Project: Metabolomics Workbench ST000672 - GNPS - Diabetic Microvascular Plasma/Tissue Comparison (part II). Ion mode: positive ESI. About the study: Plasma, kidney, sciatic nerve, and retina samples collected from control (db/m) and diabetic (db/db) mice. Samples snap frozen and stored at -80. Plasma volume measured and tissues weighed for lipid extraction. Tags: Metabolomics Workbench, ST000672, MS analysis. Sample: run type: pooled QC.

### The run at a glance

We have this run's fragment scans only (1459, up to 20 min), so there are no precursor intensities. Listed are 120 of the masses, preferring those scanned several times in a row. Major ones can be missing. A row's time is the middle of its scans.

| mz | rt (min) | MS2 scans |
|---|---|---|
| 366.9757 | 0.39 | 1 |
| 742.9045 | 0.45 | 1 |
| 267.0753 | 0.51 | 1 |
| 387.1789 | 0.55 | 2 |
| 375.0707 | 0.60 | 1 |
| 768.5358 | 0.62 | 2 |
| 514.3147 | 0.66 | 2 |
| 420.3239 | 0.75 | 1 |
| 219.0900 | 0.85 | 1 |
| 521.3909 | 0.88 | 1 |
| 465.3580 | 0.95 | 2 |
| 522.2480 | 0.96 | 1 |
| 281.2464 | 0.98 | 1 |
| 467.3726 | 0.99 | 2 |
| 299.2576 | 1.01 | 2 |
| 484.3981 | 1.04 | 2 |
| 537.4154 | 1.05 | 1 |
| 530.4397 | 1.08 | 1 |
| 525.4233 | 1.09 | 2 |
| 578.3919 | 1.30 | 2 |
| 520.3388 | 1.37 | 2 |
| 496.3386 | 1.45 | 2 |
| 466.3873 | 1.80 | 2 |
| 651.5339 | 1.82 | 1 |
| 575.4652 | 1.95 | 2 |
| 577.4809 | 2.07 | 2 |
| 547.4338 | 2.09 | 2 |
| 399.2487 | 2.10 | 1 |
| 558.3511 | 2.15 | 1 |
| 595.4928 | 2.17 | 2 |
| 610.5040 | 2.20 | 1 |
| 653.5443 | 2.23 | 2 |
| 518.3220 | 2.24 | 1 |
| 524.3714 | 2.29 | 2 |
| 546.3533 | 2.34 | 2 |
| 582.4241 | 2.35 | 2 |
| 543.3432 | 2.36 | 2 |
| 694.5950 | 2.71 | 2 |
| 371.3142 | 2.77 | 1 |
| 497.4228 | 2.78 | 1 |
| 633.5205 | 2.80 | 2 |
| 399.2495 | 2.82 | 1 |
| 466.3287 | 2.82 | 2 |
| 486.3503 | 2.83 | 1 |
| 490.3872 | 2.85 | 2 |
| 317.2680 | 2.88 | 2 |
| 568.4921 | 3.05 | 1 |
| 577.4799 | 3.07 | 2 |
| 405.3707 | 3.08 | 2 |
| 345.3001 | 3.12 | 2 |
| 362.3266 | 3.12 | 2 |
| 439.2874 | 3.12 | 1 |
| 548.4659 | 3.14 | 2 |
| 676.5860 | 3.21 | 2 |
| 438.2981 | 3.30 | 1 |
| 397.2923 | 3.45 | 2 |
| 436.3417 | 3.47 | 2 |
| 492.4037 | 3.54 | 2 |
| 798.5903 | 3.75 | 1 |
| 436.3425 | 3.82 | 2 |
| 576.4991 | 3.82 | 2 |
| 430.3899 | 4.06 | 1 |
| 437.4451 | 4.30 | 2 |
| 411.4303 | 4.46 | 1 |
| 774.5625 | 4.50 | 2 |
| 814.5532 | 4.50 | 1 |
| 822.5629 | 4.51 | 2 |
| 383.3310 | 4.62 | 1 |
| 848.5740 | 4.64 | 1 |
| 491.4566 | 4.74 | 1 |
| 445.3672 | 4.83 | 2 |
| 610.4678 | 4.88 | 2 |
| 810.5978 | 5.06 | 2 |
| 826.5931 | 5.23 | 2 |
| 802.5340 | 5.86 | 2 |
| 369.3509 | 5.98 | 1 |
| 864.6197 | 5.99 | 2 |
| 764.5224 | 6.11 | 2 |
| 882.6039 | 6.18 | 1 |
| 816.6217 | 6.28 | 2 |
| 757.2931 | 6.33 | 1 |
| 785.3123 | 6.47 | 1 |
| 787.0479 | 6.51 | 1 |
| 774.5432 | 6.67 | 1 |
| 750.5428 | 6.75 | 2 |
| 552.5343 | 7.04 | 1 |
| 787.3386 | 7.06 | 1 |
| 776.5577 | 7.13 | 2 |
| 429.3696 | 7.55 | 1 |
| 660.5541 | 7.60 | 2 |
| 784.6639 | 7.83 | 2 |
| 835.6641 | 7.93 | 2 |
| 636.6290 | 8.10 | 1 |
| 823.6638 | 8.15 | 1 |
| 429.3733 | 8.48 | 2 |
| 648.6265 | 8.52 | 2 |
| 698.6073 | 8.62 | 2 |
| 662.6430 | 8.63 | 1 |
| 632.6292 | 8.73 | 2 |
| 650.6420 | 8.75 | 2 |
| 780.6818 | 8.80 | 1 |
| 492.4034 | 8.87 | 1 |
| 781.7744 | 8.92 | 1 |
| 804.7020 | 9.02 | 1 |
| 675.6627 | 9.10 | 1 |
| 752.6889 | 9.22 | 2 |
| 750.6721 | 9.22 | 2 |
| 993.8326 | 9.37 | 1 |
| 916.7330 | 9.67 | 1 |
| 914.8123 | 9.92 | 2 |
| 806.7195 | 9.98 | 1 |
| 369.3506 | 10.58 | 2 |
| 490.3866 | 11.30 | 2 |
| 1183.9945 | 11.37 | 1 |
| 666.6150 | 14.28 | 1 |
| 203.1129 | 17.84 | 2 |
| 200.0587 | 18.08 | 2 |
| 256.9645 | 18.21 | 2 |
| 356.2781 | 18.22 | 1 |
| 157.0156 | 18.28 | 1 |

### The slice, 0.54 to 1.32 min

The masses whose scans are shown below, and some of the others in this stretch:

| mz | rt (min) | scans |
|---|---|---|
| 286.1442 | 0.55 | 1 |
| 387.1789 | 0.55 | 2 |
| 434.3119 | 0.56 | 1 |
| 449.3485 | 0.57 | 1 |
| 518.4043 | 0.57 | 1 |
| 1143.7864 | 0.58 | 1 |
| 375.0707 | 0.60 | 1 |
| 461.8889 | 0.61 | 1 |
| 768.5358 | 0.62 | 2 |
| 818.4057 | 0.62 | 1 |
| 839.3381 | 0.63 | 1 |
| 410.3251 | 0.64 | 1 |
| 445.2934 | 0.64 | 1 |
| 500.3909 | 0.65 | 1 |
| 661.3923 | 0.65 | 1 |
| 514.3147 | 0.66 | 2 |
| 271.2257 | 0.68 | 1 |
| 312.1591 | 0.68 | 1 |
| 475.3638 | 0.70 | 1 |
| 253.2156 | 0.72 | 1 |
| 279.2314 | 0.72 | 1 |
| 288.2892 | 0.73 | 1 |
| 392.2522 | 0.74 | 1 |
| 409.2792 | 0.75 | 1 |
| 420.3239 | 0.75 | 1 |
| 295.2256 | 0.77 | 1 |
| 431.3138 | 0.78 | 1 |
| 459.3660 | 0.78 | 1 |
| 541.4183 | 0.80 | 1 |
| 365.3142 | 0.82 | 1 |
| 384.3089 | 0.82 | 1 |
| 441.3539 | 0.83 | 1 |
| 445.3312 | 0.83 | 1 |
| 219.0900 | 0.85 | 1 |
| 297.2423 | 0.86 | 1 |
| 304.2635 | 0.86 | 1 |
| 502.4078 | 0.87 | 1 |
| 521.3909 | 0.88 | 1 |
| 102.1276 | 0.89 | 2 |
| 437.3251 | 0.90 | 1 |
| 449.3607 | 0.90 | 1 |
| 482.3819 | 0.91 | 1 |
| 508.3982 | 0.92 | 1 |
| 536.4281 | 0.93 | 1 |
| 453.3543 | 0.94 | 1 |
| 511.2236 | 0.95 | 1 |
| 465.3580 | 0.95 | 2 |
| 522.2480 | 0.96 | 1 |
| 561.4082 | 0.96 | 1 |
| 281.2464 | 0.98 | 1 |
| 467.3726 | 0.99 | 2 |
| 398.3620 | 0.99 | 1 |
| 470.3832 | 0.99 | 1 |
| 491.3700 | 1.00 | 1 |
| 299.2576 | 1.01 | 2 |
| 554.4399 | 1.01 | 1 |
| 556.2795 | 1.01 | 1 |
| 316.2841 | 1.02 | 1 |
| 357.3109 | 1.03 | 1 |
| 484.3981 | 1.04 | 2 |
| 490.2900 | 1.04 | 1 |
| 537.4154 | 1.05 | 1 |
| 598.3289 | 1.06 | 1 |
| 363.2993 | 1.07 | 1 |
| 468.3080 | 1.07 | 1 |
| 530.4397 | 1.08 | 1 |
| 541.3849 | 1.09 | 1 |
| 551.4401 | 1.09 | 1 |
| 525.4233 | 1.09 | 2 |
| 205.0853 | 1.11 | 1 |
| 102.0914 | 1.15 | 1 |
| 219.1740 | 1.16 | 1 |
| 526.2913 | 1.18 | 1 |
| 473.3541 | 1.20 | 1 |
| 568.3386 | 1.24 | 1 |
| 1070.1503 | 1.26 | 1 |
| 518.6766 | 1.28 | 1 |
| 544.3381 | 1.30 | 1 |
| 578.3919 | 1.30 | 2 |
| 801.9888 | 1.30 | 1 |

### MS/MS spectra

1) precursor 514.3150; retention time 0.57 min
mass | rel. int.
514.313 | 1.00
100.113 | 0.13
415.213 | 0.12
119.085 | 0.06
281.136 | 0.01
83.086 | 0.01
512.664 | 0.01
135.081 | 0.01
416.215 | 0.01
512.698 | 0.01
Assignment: Formula candidates: C30H44NO6+, score 0.62. Under C30H44NO6+: assigned product ions: 415.213 C24H31O6+, 135.081 C9H11O+, 119.085 C9H11+, 100.113 C6H14N+, 83.086 C6H11+.

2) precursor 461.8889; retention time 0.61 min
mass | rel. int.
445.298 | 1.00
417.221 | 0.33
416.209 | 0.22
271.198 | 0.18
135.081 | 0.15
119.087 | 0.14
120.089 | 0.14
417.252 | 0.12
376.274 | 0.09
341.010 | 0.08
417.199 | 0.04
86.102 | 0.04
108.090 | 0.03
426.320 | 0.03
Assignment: By mass alone: 135.081 C9H11O+, 119.087 C9H11+.

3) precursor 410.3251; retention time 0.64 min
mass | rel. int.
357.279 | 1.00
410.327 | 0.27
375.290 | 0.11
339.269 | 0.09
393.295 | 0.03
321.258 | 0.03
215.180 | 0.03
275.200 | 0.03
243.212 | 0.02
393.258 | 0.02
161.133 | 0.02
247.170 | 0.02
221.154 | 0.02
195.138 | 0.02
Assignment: [M+NH4]+ of C24H40O4: ChenoDeoxyCholic acid, CC(CCC(=O)O)C1CCC2C3C(O)CC4CC(O)CCC4(C)C3CCC12C, or an isomer much like it. Estimated probability 0.96. Class: Steroids and steroid derivatives.
Annotated peaks:
- 339.269 = C24H35O+
- 357.279 = C24H37O2+
- 375.290 = C24H39O3+
- 410.327 = precursor

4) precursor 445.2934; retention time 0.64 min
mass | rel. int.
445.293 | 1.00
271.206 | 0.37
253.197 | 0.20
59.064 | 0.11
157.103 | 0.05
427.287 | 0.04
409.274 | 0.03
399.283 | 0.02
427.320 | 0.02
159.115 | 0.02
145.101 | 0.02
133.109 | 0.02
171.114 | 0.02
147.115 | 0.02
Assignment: Neutral losses: H2O to 427.287. By mass alone: 145.101 C11H13+.

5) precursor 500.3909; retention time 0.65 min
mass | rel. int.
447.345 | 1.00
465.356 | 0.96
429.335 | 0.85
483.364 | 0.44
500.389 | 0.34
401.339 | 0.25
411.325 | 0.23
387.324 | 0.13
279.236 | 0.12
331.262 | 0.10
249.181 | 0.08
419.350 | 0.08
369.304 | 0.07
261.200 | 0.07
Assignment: Ion formula probably C28H54NO6+. Estimated probability 0.65.
Annotated peaks:
- 411.325 = C28H43O2+
- 419.350 = C27H47O3+
- 429.335 = C28H45O3+
- 447.345 = C28H47O4+
- 465.356 = C28H49O5+

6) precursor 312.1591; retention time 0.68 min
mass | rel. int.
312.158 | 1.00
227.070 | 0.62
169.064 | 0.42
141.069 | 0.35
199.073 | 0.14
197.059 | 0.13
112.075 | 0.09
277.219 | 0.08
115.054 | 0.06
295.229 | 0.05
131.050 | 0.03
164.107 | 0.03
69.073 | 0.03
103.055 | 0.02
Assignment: Likely Piperettine, O=C(C=CC=CC=Cc1ccc2c(c1)OCO2)N1CCCCC1 (C19H21NO3, [M+H]+). Estimated probability 0.71. Class: Benzodioxoles.
Annotated peaks:
- 112.075 = C6H10NO+ (piece *C(=O)N1CCCCC1)
- 115.054 = C9H7+
- 131.050 = C9H7O+
- 141.069 = C11H9+
- 164.107 = C10H14NO+ (piece *C=CC=CC(=O)N1CCCCC1)
- 169.064 = C12H9O+
- 197.059 = C13H9O2+
- 227.070 = C14H11O3+ (piece *C(=O)C=CC=CC=Cc1ccc2c(c1)OCO2)
- 312.158 = precursor
Structure candidates for C19H21NO3 [M+H]+, most likely first:
- Piperettine, O=C(C=CC=CC=Cc1ccc2c(c1)OCO2)N1CCCCC1, p=71%
- other, p=29%

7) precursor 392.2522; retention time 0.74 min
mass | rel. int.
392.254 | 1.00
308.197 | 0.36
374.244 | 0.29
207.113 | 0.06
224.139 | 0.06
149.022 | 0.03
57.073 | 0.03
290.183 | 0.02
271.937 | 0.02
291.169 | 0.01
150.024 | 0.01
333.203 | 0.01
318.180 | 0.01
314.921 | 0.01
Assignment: Ion C21H34N3O4+, likely [M+H]+ of C21H33N3O4; structure open. Estimated probability 0.97. Class: Benzene and substituted derivatives.
Annotated peaks:
- 207.113 = C11H15N2O2+
- 224.139 = C11H18N3O2+
- 308.197 = C16H26N3O3+
- 374.244 = C21H32N3O3+
- 392.254 = precursor
Structure candidates for C21H33N3O4 [M+H]+, most likely first:
- CC(C)(C)C(=O)Nc1cc(NC(=O)C(C)(C)C)c(O)c(NC(=O)C(C)(C)C)c1 (in silico), p=4%
- CC(C)CC(=O)Nc1cc(NC(=O)CC(C)C)c(O)c(NC(=O)CC(C)C)c1 (in silico), p=4%
- CCCCC(=O)Nc1cc(NC(=O)CCCC)c(O)c(NC(=O)CCCC)c1 (in silico), p=3%
- other, p=89%

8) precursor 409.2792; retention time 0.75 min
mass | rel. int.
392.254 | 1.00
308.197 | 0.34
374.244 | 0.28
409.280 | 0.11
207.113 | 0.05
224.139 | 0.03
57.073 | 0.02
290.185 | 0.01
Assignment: Elutes with scan 7, and together they fit one molecule, C21H33N3O4, as [M+H]+ there and [M+NH4]+ here. The ion is then C21H37N4O4+.
Annotated peaks:
- 207.113 = C11H15N2O2+
- 308.197 = C16H26N3O3+
- 374.244 = C21H32N3O3+
- 392.254 = C21H34N3O4+
- 409.280 = precursor

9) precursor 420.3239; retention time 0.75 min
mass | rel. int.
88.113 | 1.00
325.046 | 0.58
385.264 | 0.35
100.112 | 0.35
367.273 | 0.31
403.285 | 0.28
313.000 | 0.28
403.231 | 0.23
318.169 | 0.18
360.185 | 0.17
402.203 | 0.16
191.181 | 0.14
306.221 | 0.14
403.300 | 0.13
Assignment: Neutral losses: NH3 to 403.300. By mass alone: 100.112 C6H14N+.

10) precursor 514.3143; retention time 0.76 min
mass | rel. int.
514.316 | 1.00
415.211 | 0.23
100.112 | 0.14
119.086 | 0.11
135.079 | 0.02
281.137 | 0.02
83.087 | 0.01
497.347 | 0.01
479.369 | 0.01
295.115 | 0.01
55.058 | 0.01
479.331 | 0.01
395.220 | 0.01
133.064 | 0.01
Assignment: By mass alone: 119.086 C9H11+, 100.112 C6H14N+.

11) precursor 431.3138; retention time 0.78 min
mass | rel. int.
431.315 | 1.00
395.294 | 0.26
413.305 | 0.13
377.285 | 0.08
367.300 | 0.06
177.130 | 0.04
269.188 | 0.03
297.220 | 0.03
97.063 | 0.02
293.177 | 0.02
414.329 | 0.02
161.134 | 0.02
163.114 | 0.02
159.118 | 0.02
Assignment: Likely CC(CCCC(C)C1CCC2C3C(O)CC4=CC(=O)CCC4(C)C3CCC12C)C(=O)O (C27H42O4, [M+H]+). Estimated probability 0.83. Class: Steroids and steroid derivatives.
Annotated peaks:
- 293.177 = C17H25O4+
- 297.220 = C21H29O+
- 367.300 = C26H39O+
- 377.285 = C27H37O+
- 395.294 = C27H39O2+
- 413.305 = C27H41O3+
- 431.315 = precursor
Structure candidates for C27H42O4 [M+H]+, most likely first:
- CC(CCCC(C)C1CCC2C3C(O)CC4=CC(=O)CCC4(C)C3CCC12C)C(=O)O, p=83%
- CC(CCCC(C)C1C(O)CC2C3CC=C4CC(=O)CCC4(C)C3CCC21C)C(=O)O, p=3%
- other, p=14%

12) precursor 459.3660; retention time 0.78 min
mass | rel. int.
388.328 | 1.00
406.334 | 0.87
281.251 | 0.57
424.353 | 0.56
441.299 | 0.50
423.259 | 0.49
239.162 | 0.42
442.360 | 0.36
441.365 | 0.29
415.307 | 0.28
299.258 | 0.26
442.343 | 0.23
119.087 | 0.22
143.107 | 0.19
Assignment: Neutral losses: NH3 to 442.343. By mass alone: 119.087 C9H11+.

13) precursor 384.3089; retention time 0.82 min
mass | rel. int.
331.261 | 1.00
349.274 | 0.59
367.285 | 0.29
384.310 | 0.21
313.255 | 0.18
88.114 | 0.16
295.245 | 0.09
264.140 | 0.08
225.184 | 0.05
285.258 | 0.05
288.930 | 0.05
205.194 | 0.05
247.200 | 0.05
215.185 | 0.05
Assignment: Neutral losses: NH3 to 367.285, H2O + NH3 to 349.274.

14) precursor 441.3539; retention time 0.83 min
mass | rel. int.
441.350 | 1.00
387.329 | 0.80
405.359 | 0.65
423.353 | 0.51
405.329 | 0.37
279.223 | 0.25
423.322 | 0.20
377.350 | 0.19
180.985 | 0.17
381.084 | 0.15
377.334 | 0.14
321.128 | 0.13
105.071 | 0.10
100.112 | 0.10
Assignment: By mass alone: 100.112 C6H14N+.

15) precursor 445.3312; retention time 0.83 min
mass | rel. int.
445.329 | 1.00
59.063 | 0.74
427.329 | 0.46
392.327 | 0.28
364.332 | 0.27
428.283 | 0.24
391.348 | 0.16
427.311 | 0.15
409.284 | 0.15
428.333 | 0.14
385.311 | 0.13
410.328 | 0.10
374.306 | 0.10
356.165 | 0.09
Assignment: Neutral losses: C2H4O2 to 385.311.

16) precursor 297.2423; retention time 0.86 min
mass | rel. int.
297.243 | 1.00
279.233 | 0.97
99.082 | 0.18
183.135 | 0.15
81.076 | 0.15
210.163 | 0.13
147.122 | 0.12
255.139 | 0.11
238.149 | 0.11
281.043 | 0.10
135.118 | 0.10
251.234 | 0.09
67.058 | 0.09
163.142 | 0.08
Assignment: Ion C18H33O3+, likely [M+H]+ of C18H32O3; structure open. Estimated probability 0.90.
Annotated peaks:
- 279.233 = C18H31O2+
- 297.243 = precursor

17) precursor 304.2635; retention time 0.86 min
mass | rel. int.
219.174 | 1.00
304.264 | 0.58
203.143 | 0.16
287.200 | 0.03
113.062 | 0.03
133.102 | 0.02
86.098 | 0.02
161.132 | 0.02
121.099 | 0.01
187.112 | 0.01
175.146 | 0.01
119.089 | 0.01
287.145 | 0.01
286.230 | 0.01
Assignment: The ion is C20H34NO+. Estimated probability 0.99.
Annotated peaks:
- 203.143 = C14H19O+
- 219.174 = C15H23O+
- 304.264 = precursor

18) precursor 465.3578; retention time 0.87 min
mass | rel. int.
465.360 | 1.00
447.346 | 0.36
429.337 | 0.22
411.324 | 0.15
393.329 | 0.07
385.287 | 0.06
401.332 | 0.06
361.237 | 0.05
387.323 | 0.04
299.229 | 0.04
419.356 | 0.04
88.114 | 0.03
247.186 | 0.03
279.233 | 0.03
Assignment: Ion formula probably C28H49O5+. Estimated probability 0.56.
Annotated peaks:
- 279.233 = C18H31O2+
- 411.324 = C28H43O2+
- 429.337 = C28H45O3+
- 447.346 = C28H47O4+
- 465.360 = precursor

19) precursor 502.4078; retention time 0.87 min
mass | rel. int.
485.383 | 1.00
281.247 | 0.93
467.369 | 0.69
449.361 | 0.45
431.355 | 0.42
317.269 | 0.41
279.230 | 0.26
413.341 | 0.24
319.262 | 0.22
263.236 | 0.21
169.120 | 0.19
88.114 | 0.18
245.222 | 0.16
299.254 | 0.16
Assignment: Ion C28H56NO6+, likely [M+NH4]+ of C28H52O6; structure open. Estimated probability 0.95.
Annotated peaks:
- 263.236 = C18H31O+
- 281.247 = C18H33O2+
- 317.269 = C18H37O4+
- 413.341 = C28H45O2+
- 431.355 = C28H47O3+
- 449.361 = C28H49O4+
- 485.383 = C28H53O6+

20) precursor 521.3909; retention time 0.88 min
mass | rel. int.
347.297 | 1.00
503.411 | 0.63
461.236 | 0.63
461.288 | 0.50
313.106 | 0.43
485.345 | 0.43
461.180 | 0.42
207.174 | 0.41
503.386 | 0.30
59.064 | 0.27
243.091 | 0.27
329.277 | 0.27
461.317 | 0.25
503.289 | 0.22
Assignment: Not annotated.

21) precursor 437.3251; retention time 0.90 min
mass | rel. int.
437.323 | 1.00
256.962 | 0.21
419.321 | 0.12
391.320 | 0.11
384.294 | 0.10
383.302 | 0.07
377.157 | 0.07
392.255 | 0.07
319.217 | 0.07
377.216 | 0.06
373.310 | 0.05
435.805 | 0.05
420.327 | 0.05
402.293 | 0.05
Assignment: Neutral losses: CH2O2 to 391.320, CH2O2 + H2O to 373.310.

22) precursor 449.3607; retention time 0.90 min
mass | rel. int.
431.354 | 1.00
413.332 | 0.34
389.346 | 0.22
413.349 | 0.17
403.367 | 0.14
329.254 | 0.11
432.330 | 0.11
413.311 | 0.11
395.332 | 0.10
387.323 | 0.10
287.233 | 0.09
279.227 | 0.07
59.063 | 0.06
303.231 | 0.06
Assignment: Elutes with scan 19, and the two masses fit one molecule, C28H52O6, as [M+NH4]+ there and [M+H-2H2O]+ here. So this ion is probably C28H49O4+.

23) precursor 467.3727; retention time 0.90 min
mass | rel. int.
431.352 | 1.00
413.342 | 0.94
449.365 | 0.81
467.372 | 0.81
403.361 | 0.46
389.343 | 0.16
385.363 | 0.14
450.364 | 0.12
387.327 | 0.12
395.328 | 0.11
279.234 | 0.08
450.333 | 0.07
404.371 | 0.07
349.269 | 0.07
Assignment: Ion formula probably C28H51O5+. Another ion of the same compound would help confirm this. Estimated probability 0.72.
Annotated peaks:
- 279.234 = C18H31O2+
- 387.327 = C26H43O2+
- 389.343 = C26H45O2+
- 413.342 = C28H45O2+
- 431.352 = C28H47O3+
- 449.365 = C28H49O4+
- 467.372 = precursor

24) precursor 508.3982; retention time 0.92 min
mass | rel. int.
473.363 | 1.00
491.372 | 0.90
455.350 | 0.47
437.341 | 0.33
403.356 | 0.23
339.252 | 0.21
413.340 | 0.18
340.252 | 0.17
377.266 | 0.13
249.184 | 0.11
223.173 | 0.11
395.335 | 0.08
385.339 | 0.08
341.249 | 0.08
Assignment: Ion C30H54NO5+, likely [M+NH4]+ of C30H50O5; structure open. Estimated probability 0.95.
Annotated peaks:
- 249.184 = C16H25O2+
- 339.252 = C20H35O4+
- 403.356 = C27H47O2+
- 413.340 = C28H45O2+
- 437.341 = C30H45O2+
- 473.363 = C30H49O4+
- 491.372 = C30H51O5+

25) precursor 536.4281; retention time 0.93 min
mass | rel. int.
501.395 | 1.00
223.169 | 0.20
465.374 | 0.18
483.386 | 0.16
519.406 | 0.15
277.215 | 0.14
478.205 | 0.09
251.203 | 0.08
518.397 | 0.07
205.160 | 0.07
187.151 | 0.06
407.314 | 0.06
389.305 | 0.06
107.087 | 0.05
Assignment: Ion C32H58NO5+, likely [M+NH4]+ of C32H54O5; structure open. Estimated probability 0.92.
Annotated peaks:
- 205.160 = C14H21O+
- 223.169 = C14H23O2+
- 277.215 = C18H29O2+
- 389.305 = C25H41O3+
- 465.374 = C32H49O2+
- 483.386 = C32H51O3+
- 501.395 = C32H53O4+
- 519.406 = C32H55O5+

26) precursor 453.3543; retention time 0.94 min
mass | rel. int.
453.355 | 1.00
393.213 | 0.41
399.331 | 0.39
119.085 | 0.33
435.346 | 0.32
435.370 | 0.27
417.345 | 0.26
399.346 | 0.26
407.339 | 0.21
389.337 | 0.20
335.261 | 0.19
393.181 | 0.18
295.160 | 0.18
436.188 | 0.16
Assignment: Neutral losses: H2O to 435.346. By mass alone: 119.085 C9H11+.

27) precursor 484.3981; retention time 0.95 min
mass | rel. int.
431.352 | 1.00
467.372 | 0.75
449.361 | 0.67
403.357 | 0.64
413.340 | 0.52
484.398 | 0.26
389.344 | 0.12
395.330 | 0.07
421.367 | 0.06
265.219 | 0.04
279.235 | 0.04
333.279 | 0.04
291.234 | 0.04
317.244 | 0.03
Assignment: Ion formula probably C28H54NO5+. Estimated probability 0.69.
Annotated peaks:
- 389.344 = C26H45O2+
- 395.330 = C28H43O+
- 403.357 = C27H47O2+
- 413.340 = C28H45O2+
- 421.367 = C27H49O3+
- 431.352 = C28H47O3+
- 449.361 = C28H49O4+
- 467.372 = C28H51O5+
- 484.398 = precursor

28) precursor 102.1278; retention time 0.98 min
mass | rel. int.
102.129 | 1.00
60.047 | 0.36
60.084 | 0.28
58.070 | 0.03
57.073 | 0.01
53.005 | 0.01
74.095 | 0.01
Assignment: Ion formula probably C6H16N+.

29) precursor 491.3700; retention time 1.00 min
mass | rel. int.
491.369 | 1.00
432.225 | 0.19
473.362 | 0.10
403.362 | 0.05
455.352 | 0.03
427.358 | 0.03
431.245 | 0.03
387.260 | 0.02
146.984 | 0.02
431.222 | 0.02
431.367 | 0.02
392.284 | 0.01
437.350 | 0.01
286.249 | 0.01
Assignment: Elutes with scan 24, and together they fit one molecule, C30H50O5, as [M+NH4]+ there and [M+H]+ here. Without that clue: Neutral losses: H2O to 473.362, 2 H2O to 455.352, CH2O2 + H2O to 427.358.

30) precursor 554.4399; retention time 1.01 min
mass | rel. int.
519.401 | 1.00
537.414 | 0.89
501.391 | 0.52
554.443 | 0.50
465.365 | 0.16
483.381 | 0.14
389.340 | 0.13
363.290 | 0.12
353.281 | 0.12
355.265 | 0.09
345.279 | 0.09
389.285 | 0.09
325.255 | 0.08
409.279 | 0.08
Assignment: Ion formula probably C32H60NO6+. Another ion of the same compound would help confirm this.

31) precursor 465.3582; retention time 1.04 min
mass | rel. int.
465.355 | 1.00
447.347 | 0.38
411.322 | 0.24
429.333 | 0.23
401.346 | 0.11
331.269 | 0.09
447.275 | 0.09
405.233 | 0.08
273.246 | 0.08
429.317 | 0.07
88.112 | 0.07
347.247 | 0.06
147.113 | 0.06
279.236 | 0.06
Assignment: Ion formula probably C28H49O5+. This scan alone may not settle the call.

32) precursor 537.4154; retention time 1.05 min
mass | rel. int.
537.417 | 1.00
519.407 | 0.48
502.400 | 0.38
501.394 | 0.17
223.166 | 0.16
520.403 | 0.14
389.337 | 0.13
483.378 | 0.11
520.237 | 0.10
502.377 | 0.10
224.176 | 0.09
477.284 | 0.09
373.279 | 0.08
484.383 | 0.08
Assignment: Neutral losses: H2O to 519.407.

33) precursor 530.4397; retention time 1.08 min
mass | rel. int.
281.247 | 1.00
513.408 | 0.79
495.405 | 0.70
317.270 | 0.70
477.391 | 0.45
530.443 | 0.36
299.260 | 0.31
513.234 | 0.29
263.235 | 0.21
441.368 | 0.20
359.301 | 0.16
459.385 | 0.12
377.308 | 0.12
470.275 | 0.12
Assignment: Neutral losses: H2O + NH3 to 495.405.

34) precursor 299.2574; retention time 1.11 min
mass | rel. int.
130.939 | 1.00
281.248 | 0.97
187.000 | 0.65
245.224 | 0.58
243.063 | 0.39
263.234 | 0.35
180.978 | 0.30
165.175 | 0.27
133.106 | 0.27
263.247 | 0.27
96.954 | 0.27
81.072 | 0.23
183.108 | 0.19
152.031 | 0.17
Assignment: Ion C18H35O3+, likely [M+H]+ of C18H34O3; structure open.

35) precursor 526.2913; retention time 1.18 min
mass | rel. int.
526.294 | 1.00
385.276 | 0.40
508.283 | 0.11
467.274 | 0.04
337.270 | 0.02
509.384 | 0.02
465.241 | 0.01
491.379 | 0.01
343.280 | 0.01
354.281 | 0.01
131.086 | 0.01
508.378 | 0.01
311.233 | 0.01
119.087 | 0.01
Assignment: Fragments are those of a lysophosphatidylethanolamine. Mass fits LPE 22:6, C27H44NO7P, as [M+H]+. Double-bond position and branching are not determined.
Annotated peaks:
- 385.276 = C25H37O3+
- 508.283 = C27H43NO6P+
- 526.294 = precursor

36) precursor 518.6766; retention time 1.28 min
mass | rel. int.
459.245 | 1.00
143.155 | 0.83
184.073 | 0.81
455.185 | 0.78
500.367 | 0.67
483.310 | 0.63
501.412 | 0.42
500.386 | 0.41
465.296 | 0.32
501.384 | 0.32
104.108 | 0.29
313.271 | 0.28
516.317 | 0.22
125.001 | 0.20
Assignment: By mass alone: 143.155 C8H19N2+.

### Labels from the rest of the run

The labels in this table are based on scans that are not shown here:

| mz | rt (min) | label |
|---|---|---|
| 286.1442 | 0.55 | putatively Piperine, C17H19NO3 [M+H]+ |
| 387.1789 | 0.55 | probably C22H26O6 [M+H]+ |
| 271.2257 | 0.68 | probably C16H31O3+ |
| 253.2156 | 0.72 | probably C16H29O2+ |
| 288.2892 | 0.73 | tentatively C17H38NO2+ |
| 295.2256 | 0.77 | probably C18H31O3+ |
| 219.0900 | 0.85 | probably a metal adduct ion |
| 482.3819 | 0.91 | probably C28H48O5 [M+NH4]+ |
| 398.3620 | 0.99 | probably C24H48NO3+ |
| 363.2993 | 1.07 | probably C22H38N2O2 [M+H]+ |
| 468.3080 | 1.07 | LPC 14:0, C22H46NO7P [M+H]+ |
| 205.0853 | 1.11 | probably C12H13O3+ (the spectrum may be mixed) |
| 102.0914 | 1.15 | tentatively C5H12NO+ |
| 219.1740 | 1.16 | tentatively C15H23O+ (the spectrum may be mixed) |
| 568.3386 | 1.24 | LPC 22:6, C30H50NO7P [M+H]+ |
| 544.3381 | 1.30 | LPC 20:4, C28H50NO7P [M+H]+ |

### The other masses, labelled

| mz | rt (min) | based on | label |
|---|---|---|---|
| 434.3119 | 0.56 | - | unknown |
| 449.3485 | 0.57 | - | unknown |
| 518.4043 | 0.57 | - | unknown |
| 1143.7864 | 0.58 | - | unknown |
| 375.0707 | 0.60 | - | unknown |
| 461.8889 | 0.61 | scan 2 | unknown |
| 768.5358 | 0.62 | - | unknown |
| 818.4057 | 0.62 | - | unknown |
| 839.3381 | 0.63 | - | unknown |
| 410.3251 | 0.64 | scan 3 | ChenoDeoxyCholic acid or an isomer, C24H40O4 [M+NH4]+ |
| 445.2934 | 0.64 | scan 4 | unknown |
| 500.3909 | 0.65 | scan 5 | tentatively C28H54NO6+ |
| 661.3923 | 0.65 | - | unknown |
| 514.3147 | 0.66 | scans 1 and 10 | unknown |
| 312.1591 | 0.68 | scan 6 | likely Piperettine, C19H21NO3 [M+H]+ |
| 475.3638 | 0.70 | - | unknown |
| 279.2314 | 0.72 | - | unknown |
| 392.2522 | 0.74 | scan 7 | probably C21H33N3O4 [M+H]+ |
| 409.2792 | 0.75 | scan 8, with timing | probably [M+NH4]+ of the molecule that gives 392.2522 (C21H33N3O4) |
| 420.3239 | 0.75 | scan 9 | unknown |
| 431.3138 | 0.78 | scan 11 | likely CC(CCCC(C)C1CCC2C3C(O)CC4=CC(=O)CCC4(C)C3CCC12C)C(=O)O, C27H42O4 [M+H]+ |
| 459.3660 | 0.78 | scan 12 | unknown |
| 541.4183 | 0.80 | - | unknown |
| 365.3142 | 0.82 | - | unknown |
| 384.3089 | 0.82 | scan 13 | unknown |
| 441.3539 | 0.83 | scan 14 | unknown |
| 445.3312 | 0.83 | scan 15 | unknown |
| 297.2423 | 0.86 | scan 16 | probably C18H32O3 [M+H]+ |
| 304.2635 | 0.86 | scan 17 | C20H34NO+ |
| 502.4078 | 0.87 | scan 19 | probably C28H52O6 [M+NH4]+ |
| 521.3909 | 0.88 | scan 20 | unknown |
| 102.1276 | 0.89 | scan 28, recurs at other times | tentatively C6H16N+ (perhaps background, or a peak's tail) |
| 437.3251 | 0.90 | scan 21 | unknown |
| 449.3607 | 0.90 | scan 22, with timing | probably [M+H-2H2O]+ of the molecule that gives 502.4078 (C28H52O6) |
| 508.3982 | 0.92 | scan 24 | probably C30H50O5 [M+NH4]+ |
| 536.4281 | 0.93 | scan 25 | probably C32H54O5 [M+NH4]+ |
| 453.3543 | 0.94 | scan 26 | unknown |
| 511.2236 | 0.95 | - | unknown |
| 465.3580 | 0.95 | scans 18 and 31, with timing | probably [M+H]+ of the molecule that gives 482.3819 (C28H48O5) |
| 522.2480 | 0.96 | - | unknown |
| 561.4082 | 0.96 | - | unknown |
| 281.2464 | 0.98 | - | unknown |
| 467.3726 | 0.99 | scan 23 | tentatively C28H51O5+ |
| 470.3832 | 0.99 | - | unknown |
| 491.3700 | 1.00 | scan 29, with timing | probably [M+H]+ of the molecule that gives 508.3982 (C30H50O5) |
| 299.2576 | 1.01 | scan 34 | probably C18H34O3 [M+H]+ |
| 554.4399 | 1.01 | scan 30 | tentatively C32H60NO6+ |
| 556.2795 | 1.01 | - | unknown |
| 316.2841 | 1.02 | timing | probably [M+NH4]+ of the molecule that gives 299.2576 (C18H34O3) |
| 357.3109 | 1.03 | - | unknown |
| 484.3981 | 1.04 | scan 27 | tentatively C28H54NO5+ |
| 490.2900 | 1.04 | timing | probably [M+Na]+ of the molecule that gives 468.3080 (LPC 14:0) |
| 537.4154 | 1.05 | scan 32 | unknown |
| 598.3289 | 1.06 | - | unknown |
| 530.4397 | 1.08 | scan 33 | unknown |
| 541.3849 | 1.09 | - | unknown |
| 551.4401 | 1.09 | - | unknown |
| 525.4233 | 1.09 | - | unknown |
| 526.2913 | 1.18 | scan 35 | LPE 22:6, C27H44NO7P [M+H]+ |
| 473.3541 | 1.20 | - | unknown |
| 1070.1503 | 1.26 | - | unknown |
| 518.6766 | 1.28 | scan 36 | unknown |
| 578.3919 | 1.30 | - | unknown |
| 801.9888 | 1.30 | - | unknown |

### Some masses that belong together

- At 0.74 min, 2 masses probably come from one molecule, C21H33N3O4: 392.2522 [M+H]+ and 409.2792 [M+NH4]+.
- At 0.87 min, 2 masses probably come from one molecule, C28H52O6: 502.4078 [M+NH4]+ and 449.3607 [M+H-2H2O]+.
- At 0.91 min, 2 masses probably come from one molecule, C28H48O5: 482.3819 [M+NH4]+ and 465.3580 [M+H]+.
- At 0.92 min, 2 masses probably come from one molecule, C30H50O5: 508.3982 [M+NH4]+ and 491.3700 [M+H]+.
- At 1.01 min, 2 masses probably come from one molecule, C18H34O3: 299.2576 [M+H]+ and 316.2841 [M+NH4]+.
- At 1.07 min, 2 masses probably come from one molecule, LPC 14:0 (C22H46NO7P): 468.3080 [M+H]+ and 490.2900 [M+Na]+.